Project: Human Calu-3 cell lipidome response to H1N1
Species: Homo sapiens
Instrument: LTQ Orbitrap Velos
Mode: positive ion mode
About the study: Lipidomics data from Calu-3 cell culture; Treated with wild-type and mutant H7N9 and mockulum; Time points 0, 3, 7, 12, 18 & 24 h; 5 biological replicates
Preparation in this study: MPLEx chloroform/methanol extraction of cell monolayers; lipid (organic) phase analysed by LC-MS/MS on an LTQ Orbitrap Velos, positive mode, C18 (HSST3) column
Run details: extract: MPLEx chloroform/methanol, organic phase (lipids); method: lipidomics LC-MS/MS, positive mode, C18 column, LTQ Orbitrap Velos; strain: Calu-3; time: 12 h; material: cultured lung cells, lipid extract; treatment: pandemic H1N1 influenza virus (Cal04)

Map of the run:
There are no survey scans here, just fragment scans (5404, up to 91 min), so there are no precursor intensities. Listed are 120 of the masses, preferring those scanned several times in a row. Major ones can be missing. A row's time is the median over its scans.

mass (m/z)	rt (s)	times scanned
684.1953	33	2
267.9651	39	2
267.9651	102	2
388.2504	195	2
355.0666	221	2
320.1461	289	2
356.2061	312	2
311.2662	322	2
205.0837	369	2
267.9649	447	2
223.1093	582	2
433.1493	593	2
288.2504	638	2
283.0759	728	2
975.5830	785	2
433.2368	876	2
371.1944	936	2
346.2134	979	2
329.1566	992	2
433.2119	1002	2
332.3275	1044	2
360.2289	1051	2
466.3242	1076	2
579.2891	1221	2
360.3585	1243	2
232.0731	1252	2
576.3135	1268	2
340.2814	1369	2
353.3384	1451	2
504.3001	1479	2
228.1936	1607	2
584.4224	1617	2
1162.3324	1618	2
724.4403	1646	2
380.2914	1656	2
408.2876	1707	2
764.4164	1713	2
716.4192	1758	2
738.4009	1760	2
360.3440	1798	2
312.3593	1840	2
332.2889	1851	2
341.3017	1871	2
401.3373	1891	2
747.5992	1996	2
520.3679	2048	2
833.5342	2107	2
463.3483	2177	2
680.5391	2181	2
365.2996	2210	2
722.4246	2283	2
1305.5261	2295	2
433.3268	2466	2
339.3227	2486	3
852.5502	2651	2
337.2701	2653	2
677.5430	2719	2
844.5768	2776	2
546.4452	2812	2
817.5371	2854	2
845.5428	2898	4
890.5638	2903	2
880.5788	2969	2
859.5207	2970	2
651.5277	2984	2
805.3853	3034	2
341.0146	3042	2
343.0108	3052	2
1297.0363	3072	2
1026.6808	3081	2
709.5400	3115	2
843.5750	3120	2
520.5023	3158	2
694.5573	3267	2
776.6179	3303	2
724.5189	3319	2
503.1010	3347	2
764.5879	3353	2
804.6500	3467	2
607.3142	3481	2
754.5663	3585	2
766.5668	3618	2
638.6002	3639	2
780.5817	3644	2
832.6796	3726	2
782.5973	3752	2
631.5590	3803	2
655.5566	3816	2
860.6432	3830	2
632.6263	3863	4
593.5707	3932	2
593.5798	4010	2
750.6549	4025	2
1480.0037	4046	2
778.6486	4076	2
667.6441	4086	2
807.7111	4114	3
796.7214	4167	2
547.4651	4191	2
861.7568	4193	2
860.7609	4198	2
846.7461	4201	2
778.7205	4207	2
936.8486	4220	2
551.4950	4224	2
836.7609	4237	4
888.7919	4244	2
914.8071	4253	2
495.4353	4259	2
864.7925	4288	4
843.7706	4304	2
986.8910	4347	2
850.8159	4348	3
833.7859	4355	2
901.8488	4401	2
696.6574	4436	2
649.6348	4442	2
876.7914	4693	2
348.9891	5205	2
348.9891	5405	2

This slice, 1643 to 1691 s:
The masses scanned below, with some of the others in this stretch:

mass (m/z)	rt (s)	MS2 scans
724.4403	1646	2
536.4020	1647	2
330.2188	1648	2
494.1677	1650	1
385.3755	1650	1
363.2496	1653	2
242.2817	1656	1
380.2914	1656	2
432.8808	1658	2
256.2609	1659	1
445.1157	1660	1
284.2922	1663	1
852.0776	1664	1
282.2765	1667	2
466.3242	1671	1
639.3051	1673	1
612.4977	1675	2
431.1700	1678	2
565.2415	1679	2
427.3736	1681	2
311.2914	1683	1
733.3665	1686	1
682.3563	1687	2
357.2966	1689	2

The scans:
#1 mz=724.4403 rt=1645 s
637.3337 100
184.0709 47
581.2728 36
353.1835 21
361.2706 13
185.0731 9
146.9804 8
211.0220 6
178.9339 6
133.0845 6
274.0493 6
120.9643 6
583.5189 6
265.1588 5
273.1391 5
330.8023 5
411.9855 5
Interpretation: Fragments with one fitting formula: 133.0845 C6H13O3+.

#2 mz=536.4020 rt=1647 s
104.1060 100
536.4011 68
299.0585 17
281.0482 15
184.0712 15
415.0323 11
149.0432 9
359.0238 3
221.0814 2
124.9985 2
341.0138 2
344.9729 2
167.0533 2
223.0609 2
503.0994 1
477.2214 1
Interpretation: Tentative formulas, best first: C28H59NO6P+, score 0.68. If right, neutral C28H58NO6P, [M+H]+. If C28H59NO6P+: assigned product ions: 184.0712 C5H15NO4P+, 104.1060 C5H14NO+.

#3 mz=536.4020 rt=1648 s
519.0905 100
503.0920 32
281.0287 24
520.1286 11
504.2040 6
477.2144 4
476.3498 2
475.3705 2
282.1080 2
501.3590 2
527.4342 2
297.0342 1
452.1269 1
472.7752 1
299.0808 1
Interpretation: The ion is C28H59NO6P+. A better scan would help confirm this. Much of the strong signal is not assigned to this ion.

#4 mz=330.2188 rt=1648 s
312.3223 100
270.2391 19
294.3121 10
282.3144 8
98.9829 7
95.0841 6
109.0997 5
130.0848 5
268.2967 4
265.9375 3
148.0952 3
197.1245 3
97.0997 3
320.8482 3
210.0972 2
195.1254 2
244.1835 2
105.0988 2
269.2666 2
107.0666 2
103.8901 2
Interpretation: Fragments with one fitting formula: 130.0848 C6H12NO2+, 109.0997 C8H13+, 95.0841 C7H11+.

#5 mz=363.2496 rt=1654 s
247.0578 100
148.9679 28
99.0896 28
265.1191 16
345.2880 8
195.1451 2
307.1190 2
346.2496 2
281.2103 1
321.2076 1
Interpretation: The ion is C22H35O4+. A better scan would help confirm this. Much of the strong signal is not assigned to this ion.

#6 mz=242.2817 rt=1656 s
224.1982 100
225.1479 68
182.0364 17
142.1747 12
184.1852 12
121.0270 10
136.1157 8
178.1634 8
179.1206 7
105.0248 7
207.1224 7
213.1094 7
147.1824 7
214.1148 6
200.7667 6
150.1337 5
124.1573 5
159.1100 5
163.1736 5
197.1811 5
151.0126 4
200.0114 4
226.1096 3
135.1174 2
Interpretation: Tentative composition C16H36N+. Much of the strong signal is not assigned to this ion.

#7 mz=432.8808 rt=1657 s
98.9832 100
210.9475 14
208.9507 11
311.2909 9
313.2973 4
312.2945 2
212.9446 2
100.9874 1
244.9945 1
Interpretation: Likely inorganic or metal-containing ion. (p = 0.80)

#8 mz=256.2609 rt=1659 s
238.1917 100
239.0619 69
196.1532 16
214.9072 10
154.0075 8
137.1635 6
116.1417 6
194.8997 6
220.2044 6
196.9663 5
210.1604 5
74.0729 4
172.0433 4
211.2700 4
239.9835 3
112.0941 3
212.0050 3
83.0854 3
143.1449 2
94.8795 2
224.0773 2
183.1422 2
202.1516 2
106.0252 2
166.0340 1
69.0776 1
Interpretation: Tentative composition C16H34NO+. Much of the strong signal is not assigned to this ion.

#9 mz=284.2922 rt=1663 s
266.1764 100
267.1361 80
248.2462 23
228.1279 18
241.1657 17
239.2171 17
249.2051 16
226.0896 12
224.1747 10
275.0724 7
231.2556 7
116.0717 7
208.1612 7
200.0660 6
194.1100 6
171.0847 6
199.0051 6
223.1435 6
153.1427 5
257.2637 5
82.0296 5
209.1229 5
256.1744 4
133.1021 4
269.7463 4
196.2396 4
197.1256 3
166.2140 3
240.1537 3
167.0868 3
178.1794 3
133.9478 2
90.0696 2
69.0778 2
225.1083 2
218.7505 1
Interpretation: Tentative composition C18H38NO+. Much of the strong signal is not assigned to this ion.

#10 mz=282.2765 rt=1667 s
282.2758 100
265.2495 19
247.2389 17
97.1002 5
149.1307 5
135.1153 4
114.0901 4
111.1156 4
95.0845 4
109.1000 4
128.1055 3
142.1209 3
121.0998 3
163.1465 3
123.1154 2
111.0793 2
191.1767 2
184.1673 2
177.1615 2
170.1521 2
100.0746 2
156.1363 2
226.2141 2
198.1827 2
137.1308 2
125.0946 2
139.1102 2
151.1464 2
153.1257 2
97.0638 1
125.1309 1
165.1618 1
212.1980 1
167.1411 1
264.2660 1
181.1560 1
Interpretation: Tentatively the lipid FA 18:1 amide (C18H35NO, [M+H]+). (p = 0.61).
Fragment ions:
- 282.2758 = C18H36NO+ precursor
- 265.2495 = C18H33O+ (loss of NH3)
- 264.2660 = C18H34N+ (loss of H2O)
- 247.2389 = C18H31+ (loss of H2O + NH3)
- 226.2141 = C14H28NO+ (loss of C4H8)
- 212.1980 = C13H26NO+ (loss of C5H10)
- 198.1827 = C12H24NO+ (loss of C6H12)
- 184.1673 = C11H22NO+ (loss of C7H14)
- 181.1560 = C12H21O+
- 170.1521 = C10H20NO+
- 167.1411 = C11H19O+
- 165.1618 = C12H21+
- 156.1363 = C9H18NO+
- 153.1257 = C10H17O+
- 151.1464 = C11H19+
- 149.1307 = C11H17+
- 142.1209 = C8H16NO+
- 139.1102 = C9H15O+
- 137.1308 = C10H17+
- 135.1153 = C10H15+
- 128.1055 = C7H14NO+
- 125.1309 = C9H17+
- 125.0946 = C8H13O+
- 123.1154 = C9H15+
- 121.0998 = C9H13+
- 114.0901 = C6H12NO+
- 111.1156 = C8H15+
- 111.0793 = C7H11O+
- 109.1000 = C8H13+
- 100.0746 = C5H10NO+
- 97.1002 = C7H13+
- 97.0638 = C6H9O+
- 95.0845 = C7H11+

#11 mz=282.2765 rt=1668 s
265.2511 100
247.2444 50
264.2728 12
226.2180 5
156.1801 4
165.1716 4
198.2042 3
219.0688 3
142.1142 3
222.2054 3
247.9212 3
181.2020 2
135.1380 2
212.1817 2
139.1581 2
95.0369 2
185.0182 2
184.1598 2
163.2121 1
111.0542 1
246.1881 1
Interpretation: The ion is C18H36NO+. A better scan would help confirm this.

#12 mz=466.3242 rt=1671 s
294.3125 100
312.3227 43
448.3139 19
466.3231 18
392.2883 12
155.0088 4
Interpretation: C23H49NO6P+; most likely C23H48NO6P as [M+H]+. No structure assigned. (p = 0.98). Class: Glycerophospholipids.
Fragment ions:
- 466.3231 = C23H49NO6P+ precursor
- 448.3139 = C23H47NO5P+ (loss of H2O)
- 392.2883 = C20H43NO4P+ (loss of C3H6O2)
- 312.3227 = C20H42NO+
- 294.3125 = C20H40N+

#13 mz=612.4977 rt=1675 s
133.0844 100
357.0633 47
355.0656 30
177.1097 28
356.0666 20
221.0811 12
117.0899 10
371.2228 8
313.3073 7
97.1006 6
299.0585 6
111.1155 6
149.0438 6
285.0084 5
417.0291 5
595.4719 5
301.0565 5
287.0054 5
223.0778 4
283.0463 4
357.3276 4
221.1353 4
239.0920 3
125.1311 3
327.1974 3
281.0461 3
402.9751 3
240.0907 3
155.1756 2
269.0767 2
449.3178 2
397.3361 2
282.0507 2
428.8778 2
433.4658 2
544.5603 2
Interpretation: [M+NH4]+ of C32H66O9; a weak lead is CCCCCCCCCCCCCCCCOCCOCCOCCOCCOCCOCCOCCOCCO or something close to it. (p = 0.51).
Possible structures for C32H66O9 [M+NH4]+ (probability):
- 29% CCCCCCCCCCCCCCCCOCCOCCOCCOCCOCCOCCOCCOCCO
- 3% CCCCCCCCCCCCCCCCC(O)COCCOCCOCCOCCOCCOCCOCCO
- 68% other
Fragment ions:
- 595.4719 = C32H67O9+ (loss of NH3)
- 371.2228 = C16H35O9+
- 313.3073 = C20H41O2+
- 149.0438 = C5H9O5+
- 117.0899 = C6H13O2+
- 111.1155 = C8H15+
- 97.1006 = C7H13+

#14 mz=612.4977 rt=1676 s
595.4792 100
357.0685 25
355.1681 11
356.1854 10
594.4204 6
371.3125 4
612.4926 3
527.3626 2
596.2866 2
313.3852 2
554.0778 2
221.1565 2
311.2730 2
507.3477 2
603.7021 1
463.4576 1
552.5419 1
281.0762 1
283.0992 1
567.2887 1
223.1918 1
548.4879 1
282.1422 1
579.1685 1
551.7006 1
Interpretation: The ion is C32H70NO9+. A better scan would help confirm this.

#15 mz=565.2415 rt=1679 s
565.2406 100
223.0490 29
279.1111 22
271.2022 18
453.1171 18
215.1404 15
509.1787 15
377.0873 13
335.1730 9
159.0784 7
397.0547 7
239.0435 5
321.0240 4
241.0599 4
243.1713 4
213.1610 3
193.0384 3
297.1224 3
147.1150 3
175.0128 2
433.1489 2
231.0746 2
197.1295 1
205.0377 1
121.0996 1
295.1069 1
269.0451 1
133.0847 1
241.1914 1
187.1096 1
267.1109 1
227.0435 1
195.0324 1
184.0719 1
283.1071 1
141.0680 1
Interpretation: Tentative composition C29H43O7P2+. (p = 0.58).
Fragment ions:
- 565.2406 = C29H43O7P2+ precursor
- 509.1787 = C25H35O7P2+ (loss of C4H8)
- 453.1171 = C21H27O7P2+
- 433.1489 = C19H31O7P2+
- 397.0547 = C17H19O7P2+
- 377.0873 = C15H23O7P2+
- 335.1730 = C19H28O3P+
- 297.1224 = C15H22O4P+
- 295.1069 = C15H20O4P+
- 279.1111 = C15H20O3P+
- 271.2022 = C19H27O+
- 243.1713 = C17H23O+
- 241.0599 = C11H14O4P+
- 239.0435 = C11H12O4P+
- 223.0490 = C11H12O3P+
- 215.1404 = C15H19O+
- 213.1610 = C16H21+
- 205.0377 = C4H15O5P2+
- 197.1295 = C15H17+
- 175.0128 = C6H8O4P+
- 159.0784 = C11H11O+
- 147.1150 = C11H15+
- 121.0996 = C9H13+

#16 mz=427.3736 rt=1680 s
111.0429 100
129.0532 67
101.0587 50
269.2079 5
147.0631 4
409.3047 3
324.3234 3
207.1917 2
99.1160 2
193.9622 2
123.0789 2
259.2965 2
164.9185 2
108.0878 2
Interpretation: C26H51O4+; most likely C26H50O4 as [M+H]+. No structure assigned. (p = 0.99). Class: Fatty Acyls.
Possible structures for C26H50O4 [M+H]+ (probability):
- 21% bis(8-methylnonyl) hexanedioate, CC(C)CCCCCCCOC(=O)CCCCC(=O)OCCCCCCCC(C)C
- 8% didecyl hexanedioate, CCCCCCCCCCOC(=O)CCCCC(=O)OCCCCCCCCCC
- 3% bis(5-methyl-2-propan-2-ylhexyl) hexanedioate, CC(C)CCC(COC(=O)CCCCC(=O)OCC(CCC(C)C)C(C)C)C(C)C
- 68% other
Fragment ions:
- 269.2079 = C16H29O3+
- 129.0532 = C6H9O3+
- 111.0429 = C6H7O2+
- 101.0587 = C5H9O2+

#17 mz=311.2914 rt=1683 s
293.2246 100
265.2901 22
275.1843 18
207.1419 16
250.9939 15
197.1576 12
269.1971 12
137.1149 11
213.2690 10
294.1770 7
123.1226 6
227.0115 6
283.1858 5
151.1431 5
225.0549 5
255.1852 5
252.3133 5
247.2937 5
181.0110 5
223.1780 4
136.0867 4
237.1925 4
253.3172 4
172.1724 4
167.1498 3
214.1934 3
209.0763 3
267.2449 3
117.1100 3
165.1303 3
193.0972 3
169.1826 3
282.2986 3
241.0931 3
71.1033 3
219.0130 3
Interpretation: Tentative composition C20H39O2+. Much of the strong signal is not assigned to this ion.

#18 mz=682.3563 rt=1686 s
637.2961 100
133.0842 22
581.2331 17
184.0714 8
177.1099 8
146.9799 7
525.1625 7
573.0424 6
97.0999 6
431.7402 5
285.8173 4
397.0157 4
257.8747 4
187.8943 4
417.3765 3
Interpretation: Fragments with one fitting formula: 133.0842 C6H13O3+, 97.0999 C7H13+. Often a marker: 133.0842 (polyethylene glycol unit); isomers are possible.

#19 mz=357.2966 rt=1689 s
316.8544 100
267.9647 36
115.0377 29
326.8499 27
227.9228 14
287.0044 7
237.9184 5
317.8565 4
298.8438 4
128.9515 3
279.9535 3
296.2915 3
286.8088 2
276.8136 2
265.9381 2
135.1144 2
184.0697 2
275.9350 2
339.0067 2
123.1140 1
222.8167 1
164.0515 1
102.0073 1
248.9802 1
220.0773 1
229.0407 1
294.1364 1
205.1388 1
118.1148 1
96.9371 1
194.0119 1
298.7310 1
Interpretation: Tentative composition C21H41O4+. Much of the strong signal is not assigned to this ion.

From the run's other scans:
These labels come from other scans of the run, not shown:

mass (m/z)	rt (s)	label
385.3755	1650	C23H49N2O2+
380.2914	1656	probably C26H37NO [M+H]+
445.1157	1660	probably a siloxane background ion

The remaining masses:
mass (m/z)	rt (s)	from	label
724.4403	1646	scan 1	unknown
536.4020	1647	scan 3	probably C28H59NO6P+ (the spectrum may be mixed)
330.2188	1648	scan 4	unknown
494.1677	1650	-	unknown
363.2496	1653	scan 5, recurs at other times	probably C22H35O4+ (the spectrum may be mixed) (perhaps background, or a peak's tail)
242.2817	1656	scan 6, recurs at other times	tentatively C16H36N+ (the spectrum may be mixed) (perhaps background, or a peak's tail)
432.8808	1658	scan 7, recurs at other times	probably an inorganic or metal-containing ion (perhaps background, or a peak's tail)
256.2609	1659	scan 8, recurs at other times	tentatively C16H34NO+ (the spectrum may be mixed) (perhaps background, or a peak's tail)
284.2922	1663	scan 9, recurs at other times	tentatively C18H38NO+ (the spectrum may be mixed) (perhaps background, or a peak's tail)
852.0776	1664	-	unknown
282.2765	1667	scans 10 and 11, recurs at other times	tentatively FA 18:1 amide, C18H35NO [M+H]+, usually a lab contaminant (perhaps background, or a peak's tail)
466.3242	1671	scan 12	probably C23H48NO6P [M+H]+
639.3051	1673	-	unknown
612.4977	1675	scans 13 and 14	tentatively CCCCCCCCCCCCCCCCOCCOCCOCCOCCOCCOCCOCCOCCO or an isomer, C32H66O9 [M+NH4]+, usually a lab contaminant
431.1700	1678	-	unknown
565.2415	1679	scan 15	tentatively C29H43O7P2+
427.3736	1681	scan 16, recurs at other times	probably C26H50O4 [M+H]+ (perhaps background, or a peak's tail)
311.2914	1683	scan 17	tentatively C20H39O2+ (the spectrum may be mixed)
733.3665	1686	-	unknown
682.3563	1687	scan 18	unknown
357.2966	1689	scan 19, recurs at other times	tentatively C21H41O4+ (the spectrum may be mixed) (perhaps background, or a peak's tail)